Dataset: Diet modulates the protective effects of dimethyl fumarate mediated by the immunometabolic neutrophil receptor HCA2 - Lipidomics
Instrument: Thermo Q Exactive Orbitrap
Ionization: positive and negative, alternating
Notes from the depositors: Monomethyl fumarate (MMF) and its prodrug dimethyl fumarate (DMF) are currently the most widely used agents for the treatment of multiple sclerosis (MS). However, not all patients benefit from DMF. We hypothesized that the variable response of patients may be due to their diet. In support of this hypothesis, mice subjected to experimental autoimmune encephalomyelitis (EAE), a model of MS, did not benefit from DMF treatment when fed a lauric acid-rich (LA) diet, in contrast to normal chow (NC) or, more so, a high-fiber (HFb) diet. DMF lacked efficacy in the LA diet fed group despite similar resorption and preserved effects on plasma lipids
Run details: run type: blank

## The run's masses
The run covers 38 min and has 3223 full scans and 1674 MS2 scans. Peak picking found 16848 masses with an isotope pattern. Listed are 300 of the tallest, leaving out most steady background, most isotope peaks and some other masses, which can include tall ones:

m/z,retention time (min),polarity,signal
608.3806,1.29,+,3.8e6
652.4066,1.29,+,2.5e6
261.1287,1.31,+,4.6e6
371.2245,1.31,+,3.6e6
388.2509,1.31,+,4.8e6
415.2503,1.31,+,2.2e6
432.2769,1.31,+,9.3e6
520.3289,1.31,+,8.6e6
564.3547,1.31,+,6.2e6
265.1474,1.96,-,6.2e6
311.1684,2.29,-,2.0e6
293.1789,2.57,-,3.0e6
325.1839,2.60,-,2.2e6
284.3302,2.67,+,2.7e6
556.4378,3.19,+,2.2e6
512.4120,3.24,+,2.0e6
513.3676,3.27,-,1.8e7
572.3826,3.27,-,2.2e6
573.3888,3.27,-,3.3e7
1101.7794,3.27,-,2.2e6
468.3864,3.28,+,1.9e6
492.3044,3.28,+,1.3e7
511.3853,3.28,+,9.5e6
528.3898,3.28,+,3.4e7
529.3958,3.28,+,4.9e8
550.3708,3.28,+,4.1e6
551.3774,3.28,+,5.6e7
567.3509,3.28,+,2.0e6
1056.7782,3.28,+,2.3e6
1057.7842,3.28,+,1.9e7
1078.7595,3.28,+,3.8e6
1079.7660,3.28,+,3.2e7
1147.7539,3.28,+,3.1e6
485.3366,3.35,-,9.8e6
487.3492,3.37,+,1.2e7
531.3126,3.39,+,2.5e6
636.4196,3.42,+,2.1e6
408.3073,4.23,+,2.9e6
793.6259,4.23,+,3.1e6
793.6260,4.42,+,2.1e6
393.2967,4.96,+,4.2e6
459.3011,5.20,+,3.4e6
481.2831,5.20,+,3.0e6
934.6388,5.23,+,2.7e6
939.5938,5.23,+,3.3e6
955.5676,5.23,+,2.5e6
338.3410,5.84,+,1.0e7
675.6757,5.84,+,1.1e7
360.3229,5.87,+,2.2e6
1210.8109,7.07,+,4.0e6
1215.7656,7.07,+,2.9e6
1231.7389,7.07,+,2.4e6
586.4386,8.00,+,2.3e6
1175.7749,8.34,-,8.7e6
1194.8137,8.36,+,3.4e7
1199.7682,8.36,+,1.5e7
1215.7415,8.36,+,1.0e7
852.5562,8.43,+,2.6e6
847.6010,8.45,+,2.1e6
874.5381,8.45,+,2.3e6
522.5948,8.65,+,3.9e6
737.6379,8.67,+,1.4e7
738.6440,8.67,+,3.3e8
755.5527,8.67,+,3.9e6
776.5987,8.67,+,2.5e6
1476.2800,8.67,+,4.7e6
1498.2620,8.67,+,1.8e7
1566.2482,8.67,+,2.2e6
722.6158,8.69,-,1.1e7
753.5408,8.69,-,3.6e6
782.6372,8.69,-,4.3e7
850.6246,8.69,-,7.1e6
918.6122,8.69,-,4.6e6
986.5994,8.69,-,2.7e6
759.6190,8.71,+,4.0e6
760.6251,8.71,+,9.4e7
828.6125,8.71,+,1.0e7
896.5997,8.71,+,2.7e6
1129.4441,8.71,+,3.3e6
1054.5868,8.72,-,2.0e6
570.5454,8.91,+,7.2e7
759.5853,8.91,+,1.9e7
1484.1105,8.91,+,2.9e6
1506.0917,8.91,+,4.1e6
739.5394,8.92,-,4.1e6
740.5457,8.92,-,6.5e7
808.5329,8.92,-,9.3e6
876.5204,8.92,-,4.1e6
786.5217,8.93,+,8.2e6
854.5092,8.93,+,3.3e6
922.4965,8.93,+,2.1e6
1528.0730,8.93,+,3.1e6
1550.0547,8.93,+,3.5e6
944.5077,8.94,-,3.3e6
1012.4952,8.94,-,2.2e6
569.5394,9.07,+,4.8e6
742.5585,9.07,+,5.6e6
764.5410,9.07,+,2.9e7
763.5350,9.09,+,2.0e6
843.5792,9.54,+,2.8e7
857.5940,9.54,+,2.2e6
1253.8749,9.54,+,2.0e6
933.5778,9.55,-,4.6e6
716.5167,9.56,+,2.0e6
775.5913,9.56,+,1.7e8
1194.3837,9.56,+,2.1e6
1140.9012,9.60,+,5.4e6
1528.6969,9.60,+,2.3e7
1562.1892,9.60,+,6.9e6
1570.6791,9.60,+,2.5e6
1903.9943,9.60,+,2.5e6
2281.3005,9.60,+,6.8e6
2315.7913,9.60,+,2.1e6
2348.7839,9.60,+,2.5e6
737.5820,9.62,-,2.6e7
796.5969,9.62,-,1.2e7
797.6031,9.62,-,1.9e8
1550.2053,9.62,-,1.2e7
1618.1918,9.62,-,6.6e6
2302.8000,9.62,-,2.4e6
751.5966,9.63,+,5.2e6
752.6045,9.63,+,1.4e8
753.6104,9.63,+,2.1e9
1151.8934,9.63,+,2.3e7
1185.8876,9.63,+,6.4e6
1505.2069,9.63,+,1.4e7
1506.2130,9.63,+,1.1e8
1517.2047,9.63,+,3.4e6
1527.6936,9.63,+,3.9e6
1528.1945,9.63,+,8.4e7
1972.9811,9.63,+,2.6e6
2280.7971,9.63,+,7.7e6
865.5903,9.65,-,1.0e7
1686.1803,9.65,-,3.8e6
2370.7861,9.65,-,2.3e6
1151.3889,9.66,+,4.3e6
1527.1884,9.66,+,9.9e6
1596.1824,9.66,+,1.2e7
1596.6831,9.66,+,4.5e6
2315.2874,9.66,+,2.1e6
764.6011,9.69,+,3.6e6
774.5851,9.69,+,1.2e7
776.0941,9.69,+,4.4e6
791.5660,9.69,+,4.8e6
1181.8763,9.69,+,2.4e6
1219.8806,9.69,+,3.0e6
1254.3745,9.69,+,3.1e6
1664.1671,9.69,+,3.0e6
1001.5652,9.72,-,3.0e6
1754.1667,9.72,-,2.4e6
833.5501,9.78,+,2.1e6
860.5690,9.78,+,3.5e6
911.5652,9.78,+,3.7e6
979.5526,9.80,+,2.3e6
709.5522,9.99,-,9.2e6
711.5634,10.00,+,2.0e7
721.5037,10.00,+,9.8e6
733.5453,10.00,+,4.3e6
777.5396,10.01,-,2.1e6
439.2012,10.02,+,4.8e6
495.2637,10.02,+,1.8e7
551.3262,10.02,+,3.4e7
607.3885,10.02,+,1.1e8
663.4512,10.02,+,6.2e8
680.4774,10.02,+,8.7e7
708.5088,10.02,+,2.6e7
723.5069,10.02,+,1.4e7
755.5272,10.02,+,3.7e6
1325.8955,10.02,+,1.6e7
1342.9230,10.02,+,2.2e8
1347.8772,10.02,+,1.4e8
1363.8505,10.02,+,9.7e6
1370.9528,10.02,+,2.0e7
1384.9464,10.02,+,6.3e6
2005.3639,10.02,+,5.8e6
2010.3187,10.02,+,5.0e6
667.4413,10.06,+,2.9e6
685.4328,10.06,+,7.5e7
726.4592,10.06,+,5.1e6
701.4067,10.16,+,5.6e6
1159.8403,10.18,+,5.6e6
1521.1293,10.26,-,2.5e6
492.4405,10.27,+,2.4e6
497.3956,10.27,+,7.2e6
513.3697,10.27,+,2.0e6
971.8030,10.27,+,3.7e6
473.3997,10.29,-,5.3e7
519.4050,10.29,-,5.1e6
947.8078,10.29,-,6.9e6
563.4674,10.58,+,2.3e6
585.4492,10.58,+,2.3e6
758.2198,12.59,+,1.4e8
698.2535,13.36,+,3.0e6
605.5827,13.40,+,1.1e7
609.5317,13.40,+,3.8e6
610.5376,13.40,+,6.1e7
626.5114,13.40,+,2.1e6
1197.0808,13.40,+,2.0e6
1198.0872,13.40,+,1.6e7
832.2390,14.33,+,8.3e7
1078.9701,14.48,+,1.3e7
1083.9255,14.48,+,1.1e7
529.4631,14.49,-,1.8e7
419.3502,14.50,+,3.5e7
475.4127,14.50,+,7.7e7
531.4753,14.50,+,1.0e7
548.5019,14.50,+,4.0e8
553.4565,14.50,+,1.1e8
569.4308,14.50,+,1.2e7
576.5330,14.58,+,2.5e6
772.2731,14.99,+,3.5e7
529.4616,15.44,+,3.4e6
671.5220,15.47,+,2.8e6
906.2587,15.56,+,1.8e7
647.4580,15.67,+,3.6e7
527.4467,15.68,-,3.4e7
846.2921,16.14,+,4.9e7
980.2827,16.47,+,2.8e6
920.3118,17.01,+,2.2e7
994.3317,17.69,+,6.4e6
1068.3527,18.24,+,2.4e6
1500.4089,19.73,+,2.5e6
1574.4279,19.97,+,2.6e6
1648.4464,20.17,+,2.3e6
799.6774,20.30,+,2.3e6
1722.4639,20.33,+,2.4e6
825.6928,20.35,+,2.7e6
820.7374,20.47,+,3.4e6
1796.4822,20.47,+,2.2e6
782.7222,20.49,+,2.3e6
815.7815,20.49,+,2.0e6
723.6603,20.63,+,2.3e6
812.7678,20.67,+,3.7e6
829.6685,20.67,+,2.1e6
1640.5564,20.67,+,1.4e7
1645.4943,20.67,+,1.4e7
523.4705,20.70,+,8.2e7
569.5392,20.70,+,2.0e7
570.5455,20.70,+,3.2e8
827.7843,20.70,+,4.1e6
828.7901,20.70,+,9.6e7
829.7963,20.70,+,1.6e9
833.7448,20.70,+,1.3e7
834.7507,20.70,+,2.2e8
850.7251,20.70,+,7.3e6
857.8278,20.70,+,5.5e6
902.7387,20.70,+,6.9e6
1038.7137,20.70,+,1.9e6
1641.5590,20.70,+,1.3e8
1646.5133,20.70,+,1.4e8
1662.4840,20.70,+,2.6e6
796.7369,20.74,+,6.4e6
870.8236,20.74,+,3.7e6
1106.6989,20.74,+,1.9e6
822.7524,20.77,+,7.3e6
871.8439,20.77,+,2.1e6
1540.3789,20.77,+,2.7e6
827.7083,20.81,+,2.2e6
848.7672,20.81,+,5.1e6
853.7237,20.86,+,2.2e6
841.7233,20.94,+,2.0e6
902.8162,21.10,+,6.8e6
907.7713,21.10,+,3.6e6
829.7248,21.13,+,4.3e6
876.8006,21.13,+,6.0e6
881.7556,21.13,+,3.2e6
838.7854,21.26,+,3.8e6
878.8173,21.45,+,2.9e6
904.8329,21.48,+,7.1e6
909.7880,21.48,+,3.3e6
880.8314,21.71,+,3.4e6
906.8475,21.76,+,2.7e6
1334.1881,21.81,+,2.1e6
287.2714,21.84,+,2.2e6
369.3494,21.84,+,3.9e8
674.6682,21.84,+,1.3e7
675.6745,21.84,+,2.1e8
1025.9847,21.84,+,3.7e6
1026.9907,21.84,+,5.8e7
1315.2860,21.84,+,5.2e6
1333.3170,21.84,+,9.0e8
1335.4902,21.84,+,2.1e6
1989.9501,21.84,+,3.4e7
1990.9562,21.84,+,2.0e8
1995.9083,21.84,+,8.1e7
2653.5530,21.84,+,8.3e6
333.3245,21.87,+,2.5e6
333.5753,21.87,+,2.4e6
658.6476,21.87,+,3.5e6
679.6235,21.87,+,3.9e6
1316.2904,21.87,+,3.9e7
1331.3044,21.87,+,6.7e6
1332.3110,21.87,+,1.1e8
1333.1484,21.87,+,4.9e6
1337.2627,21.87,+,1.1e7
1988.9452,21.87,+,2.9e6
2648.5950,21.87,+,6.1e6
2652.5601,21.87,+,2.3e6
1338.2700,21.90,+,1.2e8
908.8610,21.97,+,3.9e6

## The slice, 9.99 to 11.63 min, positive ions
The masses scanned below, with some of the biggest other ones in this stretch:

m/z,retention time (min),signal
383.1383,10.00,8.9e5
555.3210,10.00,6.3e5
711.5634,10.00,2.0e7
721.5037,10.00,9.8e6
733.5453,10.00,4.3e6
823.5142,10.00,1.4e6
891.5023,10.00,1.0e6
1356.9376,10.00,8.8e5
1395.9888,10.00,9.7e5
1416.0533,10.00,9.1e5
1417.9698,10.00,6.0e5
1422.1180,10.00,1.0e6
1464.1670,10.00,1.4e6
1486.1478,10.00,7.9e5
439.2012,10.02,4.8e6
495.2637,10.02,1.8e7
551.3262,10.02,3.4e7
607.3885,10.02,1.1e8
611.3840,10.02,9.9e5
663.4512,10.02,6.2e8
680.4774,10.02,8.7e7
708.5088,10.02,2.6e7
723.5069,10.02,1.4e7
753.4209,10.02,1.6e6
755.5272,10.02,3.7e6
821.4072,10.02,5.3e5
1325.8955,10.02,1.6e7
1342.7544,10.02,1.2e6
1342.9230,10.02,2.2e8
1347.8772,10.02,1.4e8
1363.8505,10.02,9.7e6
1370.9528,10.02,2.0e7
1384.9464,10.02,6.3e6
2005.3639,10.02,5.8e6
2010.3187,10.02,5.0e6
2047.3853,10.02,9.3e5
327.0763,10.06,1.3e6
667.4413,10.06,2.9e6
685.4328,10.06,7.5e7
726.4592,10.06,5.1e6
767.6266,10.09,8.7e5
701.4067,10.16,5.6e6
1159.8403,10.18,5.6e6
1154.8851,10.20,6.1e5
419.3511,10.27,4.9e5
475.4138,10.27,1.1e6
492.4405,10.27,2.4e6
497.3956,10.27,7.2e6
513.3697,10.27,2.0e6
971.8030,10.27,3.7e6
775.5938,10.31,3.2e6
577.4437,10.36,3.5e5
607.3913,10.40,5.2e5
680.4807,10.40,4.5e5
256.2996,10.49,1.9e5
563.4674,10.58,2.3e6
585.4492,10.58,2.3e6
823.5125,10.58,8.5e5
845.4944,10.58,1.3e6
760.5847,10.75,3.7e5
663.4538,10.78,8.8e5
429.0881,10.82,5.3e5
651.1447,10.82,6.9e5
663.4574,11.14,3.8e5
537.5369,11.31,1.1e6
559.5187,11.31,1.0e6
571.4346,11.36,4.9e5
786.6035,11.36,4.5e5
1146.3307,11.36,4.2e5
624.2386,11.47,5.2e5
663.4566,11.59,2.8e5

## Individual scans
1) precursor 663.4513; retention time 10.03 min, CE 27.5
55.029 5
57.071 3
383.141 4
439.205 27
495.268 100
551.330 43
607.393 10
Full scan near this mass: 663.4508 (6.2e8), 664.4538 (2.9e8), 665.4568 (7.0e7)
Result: Putatively Tris(2,4-di-tert-butylphenyl)phosphate (C42H63O4P, [M+H]+): c1(C(C)(C)C)ccc(OP(=O)(Oc2ccc(C(C)(C)C)cc2C(C)(C)C)Oc2ccc(C(C)(C)C)cc2C(C)(C)C)c(C(C)(C)C)c1. Compound class: Organic acids and derivatives / Organic phosphoric acids and derivatives.
Peak formulas, by exact mass:
- 383.141: C22H24O4P+
- 439.205: C26H32O4P+
- 495.268: C30H40O4P+ (C12H24 lost)
- 551.330: C34H48O4P+ (C8H16 lost)
- 607.393: C38H56O4P+ (C4H8 lost)

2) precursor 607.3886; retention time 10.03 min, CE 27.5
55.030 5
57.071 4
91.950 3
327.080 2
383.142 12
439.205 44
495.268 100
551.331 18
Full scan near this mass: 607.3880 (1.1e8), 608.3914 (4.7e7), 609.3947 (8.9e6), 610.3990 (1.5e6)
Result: Likely formula C38H55O4P ([M+H]+, ion C38H56O4P+). (p = 0.88). Likely class: Organic phosphoric acids and derivatives.
Peak formulas, by exact mass:
- 383.142: C22H24O4P+
- 439.205: C26H32O4P+ (C12H24 lost)
- 495.268: C30H40O4P+ (C8H16 lost)
- 551.331: C34H48O4P+ (C4H8 lost)
Chance of each structure for C38H55O4P [M+H]+:
- CC(C)(C)c1ccc(OP(=O)(Oc2ccc(C(C)(C)C)cc2C(C)(C)C)Oc2ccc(C(C)(C)C)cc2C(C)(C)C)cc1 (in silico) 0.16
- (2-tert-butylphenyl) bis(2,4-ditert-butylphenyl) phosphate, CC(C)(C)c1ccc(OP(=O)(Oc2ccccc2C(C)(C)C)Oc2ccc(C(C)(C)C)cc2C(C)(C)C)c(C(C)(C)C)c1 0.04
- not listed 0.80

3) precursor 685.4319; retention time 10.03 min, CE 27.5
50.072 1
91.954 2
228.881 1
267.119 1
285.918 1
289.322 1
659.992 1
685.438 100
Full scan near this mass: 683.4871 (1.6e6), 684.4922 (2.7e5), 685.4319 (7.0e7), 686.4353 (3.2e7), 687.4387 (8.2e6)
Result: Comes out with scan 1, and together they fit one molecule, C42H63O4P, as [M+H]+ there and [M+Na]+ here. That would make the ion C42H63NaO4P+.

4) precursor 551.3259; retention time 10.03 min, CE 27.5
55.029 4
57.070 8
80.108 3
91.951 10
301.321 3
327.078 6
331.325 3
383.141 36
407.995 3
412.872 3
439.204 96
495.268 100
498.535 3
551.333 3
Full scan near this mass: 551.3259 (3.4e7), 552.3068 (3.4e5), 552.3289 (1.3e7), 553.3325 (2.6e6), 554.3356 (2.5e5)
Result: [M+H]+ of C34H47O4P; best candidate, uncertain: bis(2,4-ditert-butylphenyl) phenyl phosphate, CC(C)(C)c1ccc(OP(=O)(Oc2ccccc2)Oc2ccc(C(C)(C)C)cc2C(C)(C)C)c(C(C)(C)C)c1. (p = 0.54). Likely class: Organic phosphoric acids and derivatives.
Peak formulas, by exact mass:
- 57.070: C4H9+
- 327.078: C18H16O4P+
- 383.141: C22H24O4P+ (C12H24 lost)
- 439.204: C26H32O4P+ (C8H16 lost)
- 495.268: C30H40O4P+ (C4H8 lost)
- 551.333: precursor
Chance of each structure for C34H47O4P [M+H]+:
- bis(2,4-ditert-butylphenyl) phenyl phosphate, CC(C)(C)c1ccc(OP(=O)(Oc2ccccc2)Oc2ccc(C(C)(C)C)cc2C(C)(C)C)c(C(C)(C)C)c1 0.54
- not listed 0.46

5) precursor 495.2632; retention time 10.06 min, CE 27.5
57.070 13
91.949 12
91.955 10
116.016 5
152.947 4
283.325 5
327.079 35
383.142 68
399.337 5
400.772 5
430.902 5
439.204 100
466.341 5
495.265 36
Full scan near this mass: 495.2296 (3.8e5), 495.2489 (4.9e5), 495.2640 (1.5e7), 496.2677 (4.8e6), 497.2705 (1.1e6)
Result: The ion is C30H40O4P+. May be an in-source fragment. (p = 0.96).
Peak formulas, by exact mass:
- 57.070: C4H9+
- 327.079: C18H16O4P+ (C12H24 lost)
- 383.142: C22H24O4P+ (C8H16 lost)
- 439.204: C26H32O4P+ (C4H8 lost)
- 495.265: precursor

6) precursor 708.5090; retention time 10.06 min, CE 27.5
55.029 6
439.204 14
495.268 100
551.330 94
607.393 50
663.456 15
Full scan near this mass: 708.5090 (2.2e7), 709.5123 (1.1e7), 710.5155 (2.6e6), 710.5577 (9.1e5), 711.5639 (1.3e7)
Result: Neutral losses: C2H7N to 663.456. No formula scored well. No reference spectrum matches.

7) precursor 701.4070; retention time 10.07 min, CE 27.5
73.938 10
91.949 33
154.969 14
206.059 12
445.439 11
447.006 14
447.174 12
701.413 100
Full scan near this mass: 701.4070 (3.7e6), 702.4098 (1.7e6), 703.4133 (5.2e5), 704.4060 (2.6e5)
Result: Best ion formula, uncertain: C42H63KO4P+. Another ion of the same compound would help confirm this.

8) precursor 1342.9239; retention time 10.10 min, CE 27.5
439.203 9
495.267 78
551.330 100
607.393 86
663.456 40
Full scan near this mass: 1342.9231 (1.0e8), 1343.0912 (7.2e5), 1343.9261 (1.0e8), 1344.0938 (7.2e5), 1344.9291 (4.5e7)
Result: Appears at about the same time as scan 1, and the two masses fit one molecule, C42H63O4P, as [M+H]+ there and [2M+NH4]+ here. That would make the ion C84H130NO8P2+.

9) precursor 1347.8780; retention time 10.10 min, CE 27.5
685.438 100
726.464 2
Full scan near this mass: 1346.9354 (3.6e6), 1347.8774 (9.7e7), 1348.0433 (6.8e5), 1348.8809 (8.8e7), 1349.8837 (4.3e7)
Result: Appears at about the same time as scan 1, and the two masses fit one molecule, C42H63O4P, as [M+H]+ there and [2M+Na]+ here. The ion is then C84H126NaO8P2+.

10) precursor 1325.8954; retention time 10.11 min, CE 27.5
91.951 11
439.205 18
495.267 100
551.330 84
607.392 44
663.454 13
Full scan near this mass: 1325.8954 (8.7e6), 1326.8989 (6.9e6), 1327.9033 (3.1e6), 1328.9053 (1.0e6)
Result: Appears at about the same time as scan 1, and the two masses fit one molecule, C42H63O4P, as [M+H]+ there and [2M+H]+ here. The ion is then C84H127O8P2+.

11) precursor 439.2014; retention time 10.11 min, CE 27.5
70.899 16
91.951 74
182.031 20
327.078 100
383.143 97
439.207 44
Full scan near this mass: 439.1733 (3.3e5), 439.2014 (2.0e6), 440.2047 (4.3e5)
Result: Best ion formula, uncertain: C26H32O4P+. (p = 0.76).
Peak formulas, by exact mass:
- 327.078: C18H16O4P+ (C8H16 lost)
- 383.143: C22H24O4P+ (C4H8 lost)
- 439.207: precursor
Chance of each structure for C26H31O4P [M+H]+:
- bis(2-tert-butylphenyl) phenyl phosphate, CC(C)(C)c1ccccc1OP(=O)(Oc1ccccc1)Oc1ccccc1C(C)(C)C 0.16
- bis(4-tert-butylphenyl) phenyl phosphate, CC(C)(C)c1ccc(OP(=O)(Oc2ccccc2)Oc2ccc(C(C)(C)C)cc2)cc1 0.14
- not listed 0.70

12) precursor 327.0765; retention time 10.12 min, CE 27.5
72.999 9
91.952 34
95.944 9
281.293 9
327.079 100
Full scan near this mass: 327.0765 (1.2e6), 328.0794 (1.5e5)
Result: The ion is C18H16O4P+. May be an in-source fragment.

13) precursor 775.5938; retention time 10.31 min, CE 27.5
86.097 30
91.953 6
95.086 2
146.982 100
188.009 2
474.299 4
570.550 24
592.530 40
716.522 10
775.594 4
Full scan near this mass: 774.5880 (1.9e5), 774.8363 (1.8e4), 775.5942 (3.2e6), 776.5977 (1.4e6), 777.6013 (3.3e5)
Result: The ion is C42H84N2O8P+. Another ion of the same compound would help confirm this. Some main peaks are unassigned, so the spectrum may be mixed.

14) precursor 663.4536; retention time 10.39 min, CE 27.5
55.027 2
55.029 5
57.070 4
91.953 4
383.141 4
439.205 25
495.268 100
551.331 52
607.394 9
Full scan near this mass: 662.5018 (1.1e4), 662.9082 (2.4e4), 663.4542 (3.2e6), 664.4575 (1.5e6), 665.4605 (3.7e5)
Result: Tris(2,4-di-tert-butylphenyl)phosphate, C42H63O4P, [M+H]+, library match (level 2). SMILES CC(C)(C)c1ccc(OP(=O)(Oc2ccc(C(C)(C)C)cc2C(C)(C)C)Oc2ccc(C(C)(C)C)cc2C(C)(C)C)c(C(C)(C)C)c1.
Peak formulas, by exact mass:
- 383.141: C22H24O4P+
- 439.205: C26H32O4P+
- 495.268: C30H40O4P+ (C12H24 lost)
- 551.331: C34H48O4P+ (C8H16 lost)
- 607.394: C38H56O4P+ (C4H8 lost)

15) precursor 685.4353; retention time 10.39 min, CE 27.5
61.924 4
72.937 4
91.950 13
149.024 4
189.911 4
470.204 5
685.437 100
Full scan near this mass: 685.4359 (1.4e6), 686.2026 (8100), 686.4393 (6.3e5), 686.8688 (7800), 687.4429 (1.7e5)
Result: This mass peaks at the same time as that of scan 1, and together they fit one molecule, C42H63O4P, as [M+H]+ there and [M+Na]+ here. That would make the ion C42H63NaO4P+.

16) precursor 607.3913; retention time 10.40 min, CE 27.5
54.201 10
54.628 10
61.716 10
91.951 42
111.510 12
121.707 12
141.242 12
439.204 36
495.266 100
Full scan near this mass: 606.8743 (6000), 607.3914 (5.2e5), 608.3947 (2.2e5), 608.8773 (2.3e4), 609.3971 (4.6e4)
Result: Tentatively (2-tert-butylphenyl) bis(2,4-ditert-butylphenyl) phosphate, CC(C)(C)c1ccc(OP(=O)(Oc2ccccc2C(C)(C)C)Oc2ccc(C(C)(C)C)cc2C(C)(C)C)c(C(C)(C)C)c1 or a related isomer (C38H55O4P, [M+H]+). (p = 0.52).
Peak formulas, by exact mass:
- 439.204: C26H32O4P+ (C12H24 lost)
- 495.266: C30H40O4P+ (C8H16 lost)
Chance of each structure for C38H55O4P [M+H]+:
- (2-tert-butylphenyl) bis(2,4-ditert-butylphenyl) phosphate, CC(C)(C)c1ccc(OP(=O)(Oc2ccccc2C(C)(C)C)Oc2ccc(C(C)(C)C)cc2C(C)(C)C)c(C(C)(C)C)c1 0.20
- CC(C)(C)c1ccc(OP(=O)(Oc2ccc(C(C)(C)C)cc2C(C)(C)C)Oc2ccc(C(C)(C)C)cc2C(C)(C)C)cc1 (in silico) 0.10
- not listed 0.70

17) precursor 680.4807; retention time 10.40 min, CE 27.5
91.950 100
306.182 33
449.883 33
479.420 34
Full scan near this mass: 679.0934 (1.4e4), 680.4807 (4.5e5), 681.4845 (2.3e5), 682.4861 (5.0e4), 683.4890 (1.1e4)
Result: The ion is C42H67NO4P+. Another ion of the same compound would help confirm this. Some main peaks are unassigned, so the spectrum may be mixed.

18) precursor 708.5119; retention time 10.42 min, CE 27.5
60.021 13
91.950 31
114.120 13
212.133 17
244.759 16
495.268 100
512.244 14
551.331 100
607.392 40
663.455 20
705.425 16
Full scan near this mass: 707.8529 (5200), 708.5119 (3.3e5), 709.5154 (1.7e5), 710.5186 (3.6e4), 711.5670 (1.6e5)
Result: Neutral losses: C2H7N to 663.455. Ranked ion formulas (unconfirmed): C44H71NO4P+, score 0.08. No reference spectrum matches.

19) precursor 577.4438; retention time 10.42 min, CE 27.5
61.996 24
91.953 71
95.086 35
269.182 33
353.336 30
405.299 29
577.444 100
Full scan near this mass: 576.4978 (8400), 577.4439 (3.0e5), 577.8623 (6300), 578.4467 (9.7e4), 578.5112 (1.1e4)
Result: Best ion formula, uncertain: C33H62NaO6+.

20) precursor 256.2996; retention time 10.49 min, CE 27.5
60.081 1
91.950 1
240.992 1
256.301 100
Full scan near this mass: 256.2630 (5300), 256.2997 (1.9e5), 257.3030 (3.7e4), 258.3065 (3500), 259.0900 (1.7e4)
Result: The ion is C17H38N+.

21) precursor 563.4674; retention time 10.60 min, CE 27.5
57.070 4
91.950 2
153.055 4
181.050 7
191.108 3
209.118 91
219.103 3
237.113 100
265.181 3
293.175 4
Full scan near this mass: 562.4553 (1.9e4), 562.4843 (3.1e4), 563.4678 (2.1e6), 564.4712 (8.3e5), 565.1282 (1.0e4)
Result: The ion is C35H63O5+. (p = 0.98).
Peak formulas, by exact mass:
- 153.055: C8H9O3+
- 181.050: C9H9O4+
- 209.118: C12H17O3+
- 237.113: C13H17O4+
- 293.175: C17H25O4+

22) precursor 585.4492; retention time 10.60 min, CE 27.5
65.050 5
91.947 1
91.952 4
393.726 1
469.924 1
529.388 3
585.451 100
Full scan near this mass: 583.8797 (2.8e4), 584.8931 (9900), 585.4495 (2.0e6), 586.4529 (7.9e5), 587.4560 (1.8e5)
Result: The ion is C35H62NaO5+. Another ion of the same compound would help confirm this.

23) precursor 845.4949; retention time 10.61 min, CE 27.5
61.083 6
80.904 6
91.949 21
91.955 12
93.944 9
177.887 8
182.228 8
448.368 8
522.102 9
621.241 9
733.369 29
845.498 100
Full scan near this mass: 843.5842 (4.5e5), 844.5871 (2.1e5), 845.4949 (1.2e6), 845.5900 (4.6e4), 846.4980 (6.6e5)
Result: Best ion formula, uncertain: C48H66N6NaO6+. Another ion of the same compound would help confirm this.

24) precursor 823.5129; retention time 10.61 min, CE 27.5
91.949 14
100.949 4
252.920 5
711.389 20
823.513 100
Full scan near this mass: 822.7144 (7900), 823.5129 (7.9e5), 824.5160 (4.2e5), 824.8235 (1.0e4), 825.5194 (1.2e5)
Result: Likely formula C48H66N6O6 ([M+H]+, ion C48H67N6O6+).

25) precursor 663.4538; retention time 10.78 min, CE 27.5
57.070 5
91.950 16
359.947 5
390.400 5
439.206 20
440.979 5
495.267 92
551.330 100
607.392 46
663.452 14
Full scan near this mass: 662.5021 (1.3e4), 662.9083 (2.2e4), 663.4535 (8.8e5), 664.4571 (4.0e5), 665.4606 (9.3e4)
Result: [M+H]+ of C42H63O4P; probably Tris(2,4-di-tert-butylphenyl)phosphate, CC(C)(C)c1ccc(OP(=O)(Oc2ccc(C(C)(C)C)cc2C(C)(C)C)Oc2ccc(C(C)(C)C)cc2C(C)(C)C)c(C(C)(C)C)c1 or a near isomer. (p = 0.75). Likely class: Organic phosphoric acids and derivatives.
Peak formulas, by exact mass:
- 57.070: C4H9+
- 439.206: C26H32O4P+
- 495.267: C30H40O4P+ (C12H24 lost)
- 551.330: C34H48O4P+ (C8H16 lost)
- 607.392: C38H56O4P+ (C4H8 lost)
- 663.452: precursor
Chance of each structure for C42H63O4P [M+H]+:
- Tris(2,4-di-tert-butylphenyl)phosphate, CC(C)(C)c1ccc(OP(=O)(Oc2ccc(C(C)(C)C)cc2C(C)(C)C)Oc2ccc(C(C)(C)C)cc2C(C)(C)C)c(C(C)(C)C)c1 0.40
- tris(3,5-ditert-butylphenyl) phosphate, CC(C)(C)c1cc(OP(=O)(Oc2cc(C(C)(C)C)cc(C(C)(C)C)c2)Oc2cc(C(C)(C)C)cc(C(C)(C)C)c2)cc(C(C)(C)C)c1 0.04
- not listed 0.56

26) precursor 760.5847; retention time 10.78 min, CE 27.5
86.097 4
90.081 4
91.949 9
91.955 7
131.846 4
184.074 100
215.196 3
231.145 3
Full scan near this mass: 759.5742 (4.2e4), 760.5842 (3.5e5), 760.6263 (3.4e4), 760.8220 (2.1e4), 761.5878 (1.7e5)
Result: Level 3: PC 34:1 | C42H82NO8P | [M+H]+.
Peak formulas, by exact mass:
- 86.097: C5H12N+
- 184.074: C5H15NO4P+

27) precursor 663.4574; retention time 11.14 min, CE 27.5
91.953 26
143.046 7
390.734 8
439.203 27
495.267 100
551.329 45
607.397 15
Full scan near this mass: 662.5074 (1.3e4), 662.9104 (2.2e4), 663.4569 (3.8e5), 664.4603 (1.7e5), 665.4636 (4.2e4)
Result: Likely Tris(2,4-di-tert-butylphenyl)phosphate, CC(C)(C)c1ccc(OP(=O)(Oc2ccc(C(C)(C)C)cc2C(C)(C)C)Oc2ccc(C(C)(C)C)cc2C(C)(C)C)c(C(C)(C)C)c1 (C42H63O4P, [M+H]+). (p = 0.76).
Peak formulas, by exact mass:
- 143.046: C3H12O4P+
- 439.203: C26H32O4P+
- 495.267: C30H40O4P+ (C12H24 lost)
- 551.329: C34H48O4P+ (C8H16 lost)
- 607.397: C38H56O4P+ (C4H8 lost)
Chance of each structure for C42H63O4P [M+H]+:
- Tris(2,4-di-tert-butylphenyl)phosphate, CC(C)(C)c1ccc(OP(=O)(Oc2ccc(C(C)(C)C)cc2C(C)(C)C)Oc2ccc(C(C)(C)C)cc2C(C)(C)C)c(C(C)(C)C)c1 0.76
- tris(3,5-ditert-butylphenyl) phosphate, CC(C)(C)c1cc(OP(=O)(Oc2cc(C(C)(C)C)cc(C(C)(C)C)c2)Oc2cc(C(C)(C)C)cc(C(C)(C)C)c2)cc(C(C)(C)C)c1 0.04
- not listed 0.20

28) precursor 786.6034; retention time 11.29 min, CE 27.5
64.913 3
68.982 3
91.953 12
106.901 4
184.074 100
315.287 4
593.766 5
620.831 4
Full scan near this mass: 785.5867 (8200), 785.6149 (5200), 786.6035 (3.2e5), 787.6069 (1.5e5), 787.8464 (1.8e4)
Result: PC 36:2, C44H84NO8P, [M+H]+; phosphatidylcholine by its class-specific fragments.
Peak formulas, by exact mass:
- 184.074: C5H15NO4P+

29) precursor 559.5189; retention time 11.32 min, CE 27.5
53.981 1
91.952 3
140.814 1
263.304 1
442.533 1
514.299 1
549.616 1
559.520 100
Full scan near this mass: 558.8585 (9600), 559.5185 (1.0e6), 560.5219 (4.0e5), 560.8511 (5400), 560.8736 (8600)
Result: The ion is C34H68N2NaO2+. Another ion of the same compound would help confirm this.

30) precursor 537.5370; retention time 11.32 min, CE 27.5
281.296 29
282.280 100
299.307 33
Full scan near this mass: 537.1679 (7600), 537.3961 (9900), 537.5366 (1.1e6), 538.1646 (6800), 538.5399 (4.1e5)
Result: [M+H]+ of C34H68N2O2; probably N-[2-(hexadecanoylamino)ethyl]hexadecanamide, CCCCCCCCCCCCCCCC(=O)NCCNC(=O)CCCCCCCCCCCCCCC or a near isomer. (p = 0.73). Likely class: Fatty Acyls.
Peak formulas, by exact mass:
- 281.296: C18H37N2+
- 282.280: C18H36NO+
- 299.307: C18H39N2O+

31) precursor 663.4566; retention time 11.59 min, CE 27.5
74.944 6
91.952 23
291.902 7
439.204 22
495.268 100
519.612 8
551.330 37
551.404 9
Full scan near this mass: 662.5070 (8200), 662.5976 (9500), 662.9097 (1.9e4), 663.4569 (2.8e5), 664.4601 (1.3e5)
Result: Likely Tris(2,4-di-tert-butylphenyl)phosphate, CC(C)(C)c1ccc(OP(=O)(Oc2ccc(C(C)(C)C)cc2C(C)(C)C)Oc2ccc(C(C)(C)C)cc2C(C)(C)C)c(C(C)(C)C)c1 (C42H63O4P, [M+H]+). (p = 0.76).
Peak formulas, by exact mass:
- 439.204: C26H32O4P+
- 495.268: C30H40O4P+ (C12H24 lost)
- 551.330: C34H48O4P+ (C8H16 lost)
Chance of each structure for C42H63O4P [M+H]+:
- Tris(2,4-di-tert-butylphenyl)phosphate, CC(C)(C)c1ccc(OP(=O)(Oc2ccc(C(C)(C)C)cc2C(C)(C)C)Oc2ccc(C(C)(C)C)cc2C(C)(C)C)c(C(C)(C)C)c1 0.76
- tris(3,5-ditert-butylphenyl) phosphate, CC(C)(C)c1cc(OP(=O)(Oc2cc(C(C)(C)C)cc(C(C)(C)C)c2)Oc2cc(C(C)(C)C)cc(C(C)(C)C)c2)cc(C(C)(C)C)c1 0.04
- not listed 0.20

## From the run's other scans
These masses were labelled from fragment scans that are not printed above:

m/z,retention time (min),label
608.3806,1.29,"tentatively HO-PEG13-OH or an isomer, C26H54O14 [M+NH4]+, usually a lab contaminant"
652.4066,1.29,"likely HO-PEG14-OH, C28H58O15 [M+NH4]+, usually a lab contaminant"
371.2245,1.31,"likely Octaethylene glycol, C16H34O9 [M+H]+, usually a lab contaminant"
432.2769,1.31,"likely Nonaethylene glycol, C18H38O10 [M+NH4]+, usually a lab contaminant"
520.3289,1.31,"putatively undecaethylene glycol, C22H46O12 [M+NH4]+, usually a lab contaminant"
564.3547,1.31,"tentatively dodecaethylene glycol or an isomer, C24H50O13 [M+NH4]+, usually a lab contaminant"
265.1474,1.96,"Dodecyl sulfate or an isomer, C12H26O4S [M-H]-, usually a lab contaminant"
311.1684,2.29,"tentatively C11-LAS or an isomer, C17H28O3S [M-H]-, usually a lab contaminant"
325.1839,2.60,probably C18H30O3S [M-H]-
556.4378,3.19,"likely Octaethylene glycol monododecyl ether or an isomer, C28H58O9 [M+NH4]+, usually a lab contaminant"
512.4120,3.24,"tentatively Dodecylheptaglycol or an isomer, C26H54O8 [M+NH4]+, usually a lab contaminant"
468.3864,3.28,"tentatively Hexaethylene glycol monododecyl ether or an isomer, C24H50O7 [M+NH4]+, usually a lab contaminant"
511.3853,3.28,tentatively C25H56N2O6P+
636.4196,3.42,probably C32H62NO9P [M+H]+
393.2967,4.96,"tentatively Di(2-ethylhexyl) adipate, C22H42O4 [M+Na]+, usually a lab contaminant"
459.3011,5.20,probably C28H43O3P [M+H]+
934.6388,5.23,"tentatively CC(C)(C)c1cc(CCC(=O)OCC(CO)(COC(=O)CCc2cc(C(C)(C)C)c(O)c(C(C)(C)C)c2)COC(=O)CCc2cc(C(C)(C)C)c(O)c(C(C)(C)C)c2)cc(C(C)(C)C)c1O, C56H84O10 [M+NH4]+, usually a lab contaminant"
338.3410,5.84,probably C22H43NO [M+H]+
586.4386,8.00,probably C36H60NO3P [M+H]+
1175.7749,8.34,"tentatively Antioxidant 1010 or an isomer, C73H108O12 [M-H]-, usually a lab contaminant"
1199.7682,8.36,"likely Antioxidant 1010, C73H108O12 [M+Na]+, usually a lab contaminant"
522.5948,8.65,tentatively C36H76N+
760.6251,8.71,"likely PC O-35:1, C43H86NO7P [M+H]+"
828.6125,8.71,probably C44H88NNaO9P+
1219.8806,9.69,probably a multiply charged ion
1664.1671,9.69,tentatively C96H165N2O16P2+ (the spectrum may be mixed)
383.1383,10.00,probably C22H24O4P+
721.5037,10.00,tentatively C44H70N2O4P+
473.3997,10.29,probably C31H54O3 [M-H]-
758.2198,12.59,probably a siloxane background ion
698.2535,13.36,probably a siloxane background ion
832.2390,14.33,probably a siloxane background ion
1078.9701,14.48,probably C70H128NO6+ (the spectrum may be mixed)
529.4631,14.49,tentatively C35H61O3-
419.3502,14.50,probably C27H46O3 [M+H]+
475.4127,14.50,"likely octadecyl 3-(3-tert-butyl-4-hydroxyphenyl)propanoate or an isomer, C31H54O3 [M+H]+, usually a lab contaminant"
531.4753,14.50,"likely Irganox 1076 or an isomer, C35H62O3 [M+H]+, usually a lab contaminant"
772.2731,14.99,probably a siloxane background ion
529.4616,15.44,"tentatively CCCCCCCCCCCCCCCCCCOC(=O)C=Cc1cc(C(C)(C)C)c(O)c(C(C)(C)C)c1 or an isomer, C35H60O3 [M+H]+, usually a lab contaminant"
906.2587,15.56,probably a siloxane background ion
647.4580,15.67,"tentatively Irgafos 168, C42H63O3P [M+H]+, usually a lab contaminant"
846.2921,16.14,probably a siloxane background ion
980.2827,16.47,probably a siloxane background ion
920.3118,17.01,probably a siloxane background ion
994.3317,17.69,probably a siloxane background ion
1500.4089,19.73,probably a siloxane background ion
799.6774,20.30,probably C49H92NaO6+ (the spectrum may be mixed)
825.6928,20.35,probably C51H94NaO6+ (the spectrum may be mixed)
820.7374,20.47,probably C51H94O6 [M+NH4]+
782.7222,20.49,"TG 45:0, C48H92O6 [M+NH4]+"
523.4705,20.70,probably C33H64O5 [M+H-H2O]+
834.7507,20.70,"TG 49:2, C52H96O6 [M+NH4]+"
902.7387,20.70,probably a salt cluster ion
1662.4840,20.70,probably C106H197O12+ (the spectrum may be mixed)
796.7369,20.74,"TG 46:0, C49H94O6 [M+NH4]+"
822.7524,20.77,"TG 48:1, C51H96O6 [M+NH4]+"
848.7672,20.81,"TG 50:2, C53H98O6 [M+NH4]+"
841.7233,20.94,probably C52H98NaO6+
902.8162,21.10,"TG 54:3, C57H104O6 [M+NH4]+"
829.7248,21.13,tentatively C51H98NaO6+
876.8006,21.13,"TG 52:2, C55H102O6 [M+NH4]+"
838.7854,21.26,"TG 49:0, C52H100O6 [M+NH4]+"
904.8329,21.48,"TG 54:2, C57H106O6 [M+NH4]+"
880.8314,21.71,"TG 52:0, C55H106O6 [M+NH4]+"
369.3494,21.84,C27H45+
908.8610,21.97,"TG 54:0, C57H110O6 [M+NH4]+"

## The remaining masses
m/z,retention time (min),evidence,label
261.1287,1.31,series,"probably a PEG-type polymer or detergent, in a series 44.026 Da apart in neutral mass"
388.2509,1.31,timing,"probably [M+NH4]+ of the molecule that gives 371.2245 (likely Octaethylene glycol), usually a lab contaminant"
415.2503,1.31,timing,"probably [M+H]+ of the molecule that gives 432.2769 (likely Nonaethylene glycol), usually a lab contaminant"
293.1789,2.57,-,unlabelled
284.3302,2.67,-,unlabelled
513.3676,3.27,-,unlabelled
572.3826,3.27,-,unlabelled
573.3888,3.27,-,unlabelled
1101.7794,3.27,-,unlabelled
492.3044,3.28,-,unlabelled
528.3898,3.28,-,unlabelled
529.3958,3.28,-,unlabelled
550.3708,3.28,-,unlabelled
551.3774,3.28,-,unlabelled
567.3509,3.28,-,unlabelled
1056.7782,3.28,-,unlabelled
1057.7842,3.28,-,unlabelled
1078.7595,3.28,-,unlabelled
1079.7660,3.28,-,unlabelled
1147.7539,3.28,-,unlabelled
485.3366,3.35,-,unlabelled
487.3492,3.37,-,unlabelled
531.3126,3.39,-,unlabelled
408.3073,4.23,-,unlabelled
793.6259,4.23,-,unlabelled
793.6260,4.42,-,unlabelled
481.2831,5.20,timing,probably [M+Na]+ of the molecule that gives 459.3011 (C28H43O3P)
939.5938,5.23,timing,"probably [M+Na]+ of the molecule that gives 934.6388 (C56H84O10), usually a lab contaminant"
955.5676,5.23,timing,"probably [M+K]+ of the molecule that gives 934.6388 (C56H84O10), usually a lab contaminant"
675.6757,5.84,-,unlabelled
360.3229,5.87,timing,probably [M+Na]+ of the molecule that gives 338.3410 (C22H43NO)
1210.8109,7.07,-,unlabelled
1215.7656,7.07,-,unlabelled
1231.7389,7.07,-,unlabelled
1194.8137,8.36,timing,"probably [M+NH4]+ of the molecule that gives 1199.7682 (likely Antioxidant 1010), usually a lab contaminant"
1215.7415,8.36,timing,"probably [M+K]+ of the molecule that gives 1199.7682 (likely Antioxidant 1010), usually a lab contaminant"
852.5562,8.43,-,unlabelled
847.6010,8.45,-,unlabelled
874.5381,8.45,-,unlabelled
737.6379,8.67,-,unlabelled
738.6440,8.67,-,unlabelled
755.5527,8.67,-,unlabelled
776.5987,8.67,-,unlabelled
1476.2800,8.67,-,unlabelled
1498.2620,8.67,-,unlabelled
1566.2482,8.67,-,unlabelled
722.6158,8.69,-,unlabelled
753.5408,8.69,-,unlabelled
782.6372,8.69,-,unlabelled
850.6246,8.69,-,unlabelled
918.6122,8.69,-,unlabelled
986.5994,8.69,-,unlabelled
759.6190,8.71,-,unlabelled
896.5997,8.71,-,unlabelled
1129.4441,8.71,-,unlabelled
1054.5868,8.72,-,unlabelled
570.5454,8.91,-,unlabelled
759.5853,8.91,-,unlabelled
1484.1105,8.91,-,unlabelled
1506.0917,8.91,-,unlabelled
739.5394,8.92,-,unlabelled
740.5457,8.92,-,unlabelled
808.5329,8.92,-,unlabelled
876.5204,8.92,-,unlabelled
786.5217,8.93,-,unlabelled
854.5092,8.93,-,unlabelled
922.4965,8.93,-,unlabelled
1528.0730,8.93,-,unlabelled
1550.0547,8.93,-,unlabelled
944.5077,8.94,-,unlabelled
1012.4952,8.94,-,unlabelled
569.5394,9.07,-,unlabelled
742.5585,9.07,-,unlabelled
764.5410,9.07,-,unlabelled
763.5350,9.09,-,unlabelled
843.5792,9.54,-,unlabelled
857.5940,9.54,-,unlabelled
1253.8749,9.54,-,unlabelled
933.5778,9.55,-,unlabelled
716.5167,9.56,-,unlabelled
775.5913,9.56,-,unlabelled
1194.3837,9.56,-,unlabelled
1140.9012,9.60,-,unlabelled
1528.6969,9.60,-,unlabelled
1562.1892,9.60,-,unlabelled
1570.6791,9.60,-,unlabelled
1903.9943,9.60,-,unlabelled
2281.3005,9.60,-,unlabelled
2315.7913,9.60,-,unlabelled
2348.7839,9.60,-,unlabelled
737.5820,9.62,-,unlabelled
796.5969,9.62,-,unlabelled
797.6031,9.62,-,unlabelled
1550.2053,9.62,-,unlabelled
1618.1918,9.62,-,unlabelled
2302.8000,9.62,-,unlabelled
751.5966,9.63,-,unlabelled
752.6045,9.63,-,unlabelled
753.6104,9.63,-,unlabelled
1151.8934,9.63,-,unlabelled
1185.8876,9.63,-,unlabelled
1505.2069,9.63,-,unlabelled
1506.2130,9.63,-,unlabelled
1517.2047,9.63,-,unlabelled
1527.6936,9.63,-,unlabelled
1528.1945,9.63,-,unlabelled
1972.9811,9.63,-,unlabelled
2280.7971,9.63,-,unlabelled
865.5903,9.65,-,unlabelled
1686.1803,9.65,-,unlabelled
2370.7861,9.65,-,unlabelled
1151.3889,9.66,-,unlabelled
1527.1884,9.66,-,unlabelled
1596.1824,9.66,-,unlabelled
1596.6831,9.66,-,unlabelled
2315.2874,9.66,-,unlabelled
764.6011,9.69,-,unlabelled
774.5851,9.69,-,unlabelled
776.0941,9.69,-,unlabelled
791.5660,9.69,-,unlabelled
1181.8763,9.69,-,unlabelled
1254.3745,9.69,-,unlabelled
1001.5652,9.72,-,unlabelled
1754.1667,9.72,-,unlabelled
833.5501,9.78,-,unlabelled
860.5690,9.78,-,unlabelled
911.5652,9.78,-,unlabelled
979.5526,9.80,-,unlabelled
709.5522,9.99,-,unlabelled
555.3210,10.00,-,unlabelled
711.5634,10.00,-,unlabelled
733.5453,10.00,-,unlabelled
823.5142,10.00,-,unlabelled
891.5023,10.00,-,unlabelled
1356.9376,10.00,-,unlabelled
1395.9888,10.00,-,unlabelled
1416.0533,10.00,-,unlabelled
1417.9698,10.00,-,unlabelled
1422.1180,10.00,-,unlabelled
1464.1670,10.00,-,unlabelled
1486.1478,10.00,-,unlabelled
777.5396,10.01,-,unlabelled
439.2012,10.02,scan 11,tentatively C26H32O4P+
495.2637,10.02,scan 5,C30H40O4P+
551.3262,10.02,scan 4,"tentatively bis(2,4-ditert-butylphenyl) phenyl phosphate, C34H47O4P [M+H]+, usually a lab contaminant"
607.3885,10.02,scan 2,probably C38H55O4P [M+H]+
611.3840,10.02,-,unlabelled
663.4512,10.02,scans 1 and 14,"putatively Tris(2,4-di-tert-butylphenyl)phosphate, C42H63O4P [M+H]+, usually a lab contaminant"
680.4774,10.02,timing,"probably [M+NH4]+ of the molecule that gives 663.4512 (putatively Tris(2,4-di-tert-butylphenyl)phosphate), usually a lab contaminant"
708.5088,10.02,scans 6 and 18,unlabelled
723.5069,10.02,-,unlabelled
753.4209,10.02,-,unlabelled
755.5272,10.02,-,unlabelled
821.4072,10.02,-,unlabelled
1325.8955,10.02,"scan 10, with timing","probably [2M+H]+ of the molecule that gives 663.4512 (putatively Tris(2,4-di-tert-butylphenyl)phosphate), usually a lab contaminant"
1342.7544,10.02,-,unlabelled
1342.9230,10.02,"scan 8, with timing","probably [2M+NH4]+ of the molecule that gives 663.4512 (putatively Tris(2,4-di-tert-butylphenyl)phosphate), usually a lab contaminant"
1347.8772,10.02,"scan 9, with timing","probably [2M+Na]+ of the molecule that gives 663.4512 (putatively Tris(2,4-di-tert-butylphenyl)phosphate), usually a lab contaminant"
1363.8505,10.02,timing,"probably [2M+K]+ of the molecule that gives 663.4512 (putatively Tris(2,4-di-tert-butylphenyl)phosphate), usually a lab contaminant"
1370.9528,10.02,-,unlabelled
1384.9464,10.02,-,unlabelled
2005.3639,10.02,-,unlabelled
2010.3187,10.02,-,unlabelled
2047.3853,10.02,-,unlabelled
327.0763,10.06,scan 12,probably C18H16O4P+
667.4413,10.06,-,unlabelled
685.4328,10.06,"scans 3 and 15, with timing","probably [M+Na]+ of the molecule that gives 663.4512 (putatively Tris(2,4-di-tert-butylphenyl)phosphate), usually a lab contaminant"
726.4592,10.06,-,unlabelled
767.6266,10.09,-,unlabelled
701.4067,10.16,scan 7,tentatively C42H63KO4P+
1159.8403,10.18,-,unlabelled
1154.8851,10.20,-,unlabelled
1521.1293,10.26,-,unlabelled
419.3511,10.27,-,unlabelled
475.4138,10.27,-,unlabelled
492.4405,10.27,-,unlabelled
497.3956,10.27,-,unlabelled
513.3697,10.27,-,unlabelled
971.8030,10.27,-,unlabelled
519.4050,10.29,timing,probably [M+HCOO]- of the molecule that gives 473.3997 (C31H54O3)
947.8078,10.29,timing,probably [2M-H]- of the molecule that gives 473.3997 (C31H54O3)
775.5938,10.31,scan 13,probably C42H84N2O8P+ (the spectrum may be mixed)
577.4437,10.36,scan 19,tentatively C33H62NaO6+
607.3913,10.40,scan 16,"tentatively (2-tert-butylphenyl) bis(2,4-ditert-butylphenyl) phosphate or an isomer, C38H55O4P [M+H]+, usually a lab contaminant"
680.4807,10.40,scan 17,probably C42H67NO4P+ (the spectrum may be mixed)
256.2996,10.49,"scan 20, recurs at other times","probably C17H38N+ (perhaps background, or a peak's tail)"
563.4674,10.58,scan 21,C35H63O5+
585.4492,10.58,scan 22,probably C35H62NaO5+
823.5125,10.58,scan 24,probably C48H66N6O6 [M+H]+
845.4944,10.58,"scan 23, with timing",probably [M+Na]+ of the molecule that gives 823.5125 (C48H66N6O6)
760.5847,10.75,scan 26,"PC 34:1, C42H82NO8P [M+H]+"
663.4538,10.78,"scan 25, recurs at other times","likely Tris(2,4-di-tert-butylphenyl)phosphate or an isomer, C42H63O4P [M+H]+, usually a lab contaminant (perhaps background, or a peak's tail)"
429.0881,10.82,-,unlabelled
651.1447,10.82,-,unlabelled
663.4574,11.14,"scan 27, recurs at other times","likely Tris(2,4-di-tert-butylphenyl)phosphate, C42H63O4P [M+H]+, usually a lab contaminant (perhaps background, or a peak's tail)"
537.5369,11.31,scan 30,"likely N-[2-(hexadecanoylamino)ethyl]hexadecanamide or an isomer, C34H68N2O2 [M+H]+, usually a lab contaminant"
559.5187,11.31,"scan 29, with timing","probably [M+Na]+ of the molecule that gives 537.5369 (likely N-[2-(hexadecanoylamino)ethyl]hexadecanamide or an isomer), usually a lab contaminant"
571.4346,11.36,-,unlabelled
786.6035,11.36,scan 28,"PC 36:2, C44H84NO8P [M+H]+"
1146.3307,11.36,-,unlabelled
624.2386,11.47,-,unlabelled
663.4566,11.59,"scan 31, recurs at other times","likely Tris(2,4-di-tert-butylphenyl)phosphate, C42H63O4P [M+H]+, usually a lab contaminant (perhaps background, or a peak's tail)"
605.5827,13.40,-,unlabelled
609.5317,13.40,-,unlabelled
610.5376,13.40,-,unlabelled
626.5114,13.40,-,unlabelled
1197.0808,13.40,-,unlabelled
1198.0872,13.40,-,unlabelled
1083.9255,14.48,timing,"probably [2M+Na]+ of the molecule that gives 531.4753 (likely Irganox 1076 or an isomer), usually a lab contaminant"
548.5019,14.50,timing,"probably [M+NH4]+ of the molecule that gives 531.4753 (likely Irganox 1076 or an isomer), usually a lab contaminant"
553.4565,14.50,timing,"probably [M+Na]+ of the molecule that gives 531.4753 (likely Irganox 1076 or an isomer), usually a lab contaminant"
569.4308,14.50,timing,"probably [M+K]+ of the molecule that gives 531.4753 (likely Irganox 1076 or an isomer), usually a lab contaminant"
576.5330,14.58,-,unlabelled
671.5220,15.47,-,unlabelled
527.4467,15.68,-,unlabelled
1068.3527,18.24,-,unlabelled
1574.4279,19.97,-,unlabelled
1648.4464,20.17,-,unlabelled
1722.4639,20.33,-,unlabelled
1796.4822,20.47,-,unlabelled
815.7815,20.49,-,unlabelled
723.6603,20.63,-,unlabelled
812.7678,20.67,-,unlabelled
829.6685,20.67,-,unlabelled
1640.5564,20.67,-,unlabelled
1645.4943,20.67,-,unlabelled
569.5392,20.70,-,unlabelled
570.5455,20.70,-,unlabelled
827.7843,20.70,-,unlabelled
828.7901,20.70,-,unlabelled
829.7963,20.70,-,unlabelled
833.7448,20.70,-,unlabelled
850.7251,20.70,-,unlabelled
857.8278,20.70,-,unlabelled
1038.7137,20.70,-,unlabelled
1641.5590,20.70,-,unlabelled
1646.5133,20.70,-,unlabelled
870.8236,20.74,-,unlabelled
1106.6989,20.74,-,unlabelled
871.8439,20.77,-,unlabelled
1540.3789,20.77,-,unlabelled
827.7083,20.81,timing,probably [M+Na]+ of the molecule that gives 822.7524 (TG 48:1)
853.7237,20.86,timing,probably [M+Na]+ of the molecule that gives 848.7672 (TG 50:2)
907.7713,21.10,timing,probably [M+Na]+ of the molecule that gives 902.8162 (TG 54:3)
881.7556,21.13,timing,probably [M+Na]+ of the molecule that gives 876.8006 (TG 52:2)
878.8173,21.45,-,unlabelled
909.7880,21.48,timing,probably [M+Na]+ of the molecule that gives 904.8329 (TG 54:2)
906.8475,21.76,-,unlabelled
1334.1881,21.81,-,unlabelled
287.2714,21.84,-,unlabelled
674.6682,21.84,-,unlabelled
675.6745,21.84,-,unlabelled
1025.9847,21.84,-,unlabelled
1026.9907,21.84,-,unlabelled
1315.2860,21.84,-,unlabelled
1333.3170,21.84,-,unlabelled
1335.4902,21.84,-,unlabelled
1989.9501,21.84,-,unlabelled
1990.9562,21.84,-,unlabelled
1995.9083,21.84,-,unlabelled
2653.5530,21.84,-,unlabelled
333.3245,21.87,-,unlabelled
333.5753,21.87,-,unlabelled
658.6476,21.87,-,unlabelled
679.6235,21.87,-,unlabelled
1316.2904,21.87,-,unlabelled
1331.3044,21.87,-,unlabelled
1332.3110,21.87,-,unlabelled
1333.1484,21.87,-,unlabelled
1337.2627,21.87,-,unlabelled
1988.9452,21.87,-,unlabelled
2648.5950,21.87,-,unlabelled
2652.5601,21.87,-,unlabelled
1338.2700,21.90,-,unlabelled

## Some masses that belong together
- At 1.31 min, 2 masses probably come from one molecule, likely Nonaethylene glycol (C18H38O10), usually a lab contaminant: 432.2769 [M+NH4]+ and 415.2503 [M+H]+.
- At 1.31 min, 2 masses probably come from one molecule, likely Octaethylene glycol (C16H34O9), usually a lab contaminant: 371.2245 [M+H]+ and 388.2509 [M+NH4]+.
- At 5.20 min, 2 masses probably come from one molecule, C28H43O3P: 459.3011 [M+H]+ and 481.2831 [M+Na]+.
- At 5.23 min, 3 masses probably come from one molecule, tentatively CC(C)(C)c1cc(CCC(=O)OCC(CO)(COC(=O)CCc2cc(C(C)(C)C)c(O)c(C(C)(C)C)c2)COC(=O)CCc2cc(C(C)(C)C)c(O)c(C(C)(C)C)c2)cc(C(C)(C)C)c1O (C56H84O10), usually a lab contaminant: 934.6388 [M+NH4]+, 939.5938 [M+Na]+ and 955.5676 [M+K]+.
- At 5.84 min, 2 masses probably come from one molecule, C22H43NO: 338.3410 [M+H]+ and 360.3229 [M+Na]+.
- At 8.36 min, 3 masses probably come from one molecule, likely Antioxidant 1010 (C73H108O12), usually a lab contaminant: 1199.7682 [M+Na]+, 1194.8137 [M+NH4]+ and 1215.7415 [M+K]+.
- At 10.02 min, 7 masses probably come from one molecule, putatively Tris(2,4-di-tert-butylphenyl)phosphate (C42H63O4P), usually a lab contaminant: 663.4512 [M+H]+, 685.4328 [M+Na]+, 680.4774 [M+NH4]+, 1325.8955 [2M+H]+, 1347.8772 [2M+Na]+, 1342.9230 [2M+NH4]+ and 1363.8505 [2M+K]+.
- At 10.29 min, 3 masses probably come from one molecule, C31H54O3: 473.3997 [M-H]-, 519.4050 [M+HCOO]- and 947.8078 [2M-H]-.
- At 10.58 min, 2 masses probably come from one molecule, C48H66N6O6: 823.5125 [M+H]+ and 845.4944 [M+Na]+.
- At 11.31 min, 2 masses probably come from one molecule, likely N-[2-(hexadecanoylamino)ethyl]hexadecanamide or an isomer (C34H68N2O2), usually a lab contaminant: 537.5369 [M+H]+ and 559.5187 [M+Na]+.
- At 14.50 min, 5 masses probably come from one molecule, likely Irganox 1076 or an isomer (C35H62O3), usually a lab contaminant: 531.4753 [M+H]+, 553.4565 [M+Na]+, 548.5019 [M+NH4]+, 569.4308 [M+K]+ and 1083.9255 [2M+Na]+.
- At 20.77 min, 2 masses probably come from one molecule, TG 48:1 (C51H96O6): 822.7524 [M+NH4]+ and 827.7083 [M+Na]+.
- At 20.81 min, 2 masses probably come from one molecule, TG 50:2 (C53H98O6): 848.7672 [M+NH4]+ and 853.7237 [M+Na]+.
- At 21.10 min, 2 masses probably come from one molecule, TG 54:3 (C57H104O6): 902.8162 [M+NH4]+ and 907.7713 [M+Na]+.
- At 21.13 min, 2 masses probably come from one molecule, TG 52:2 (C55H102O6): 876.8006 [M+NH4]+ and 881.7556 [M+Na]+.
- At 21.48 min, 2 masses probably come from one molecule, TG 54:2 (C57H106O6): 904.8329 [M+NH4]+ and 909.7880 [M+Na]+.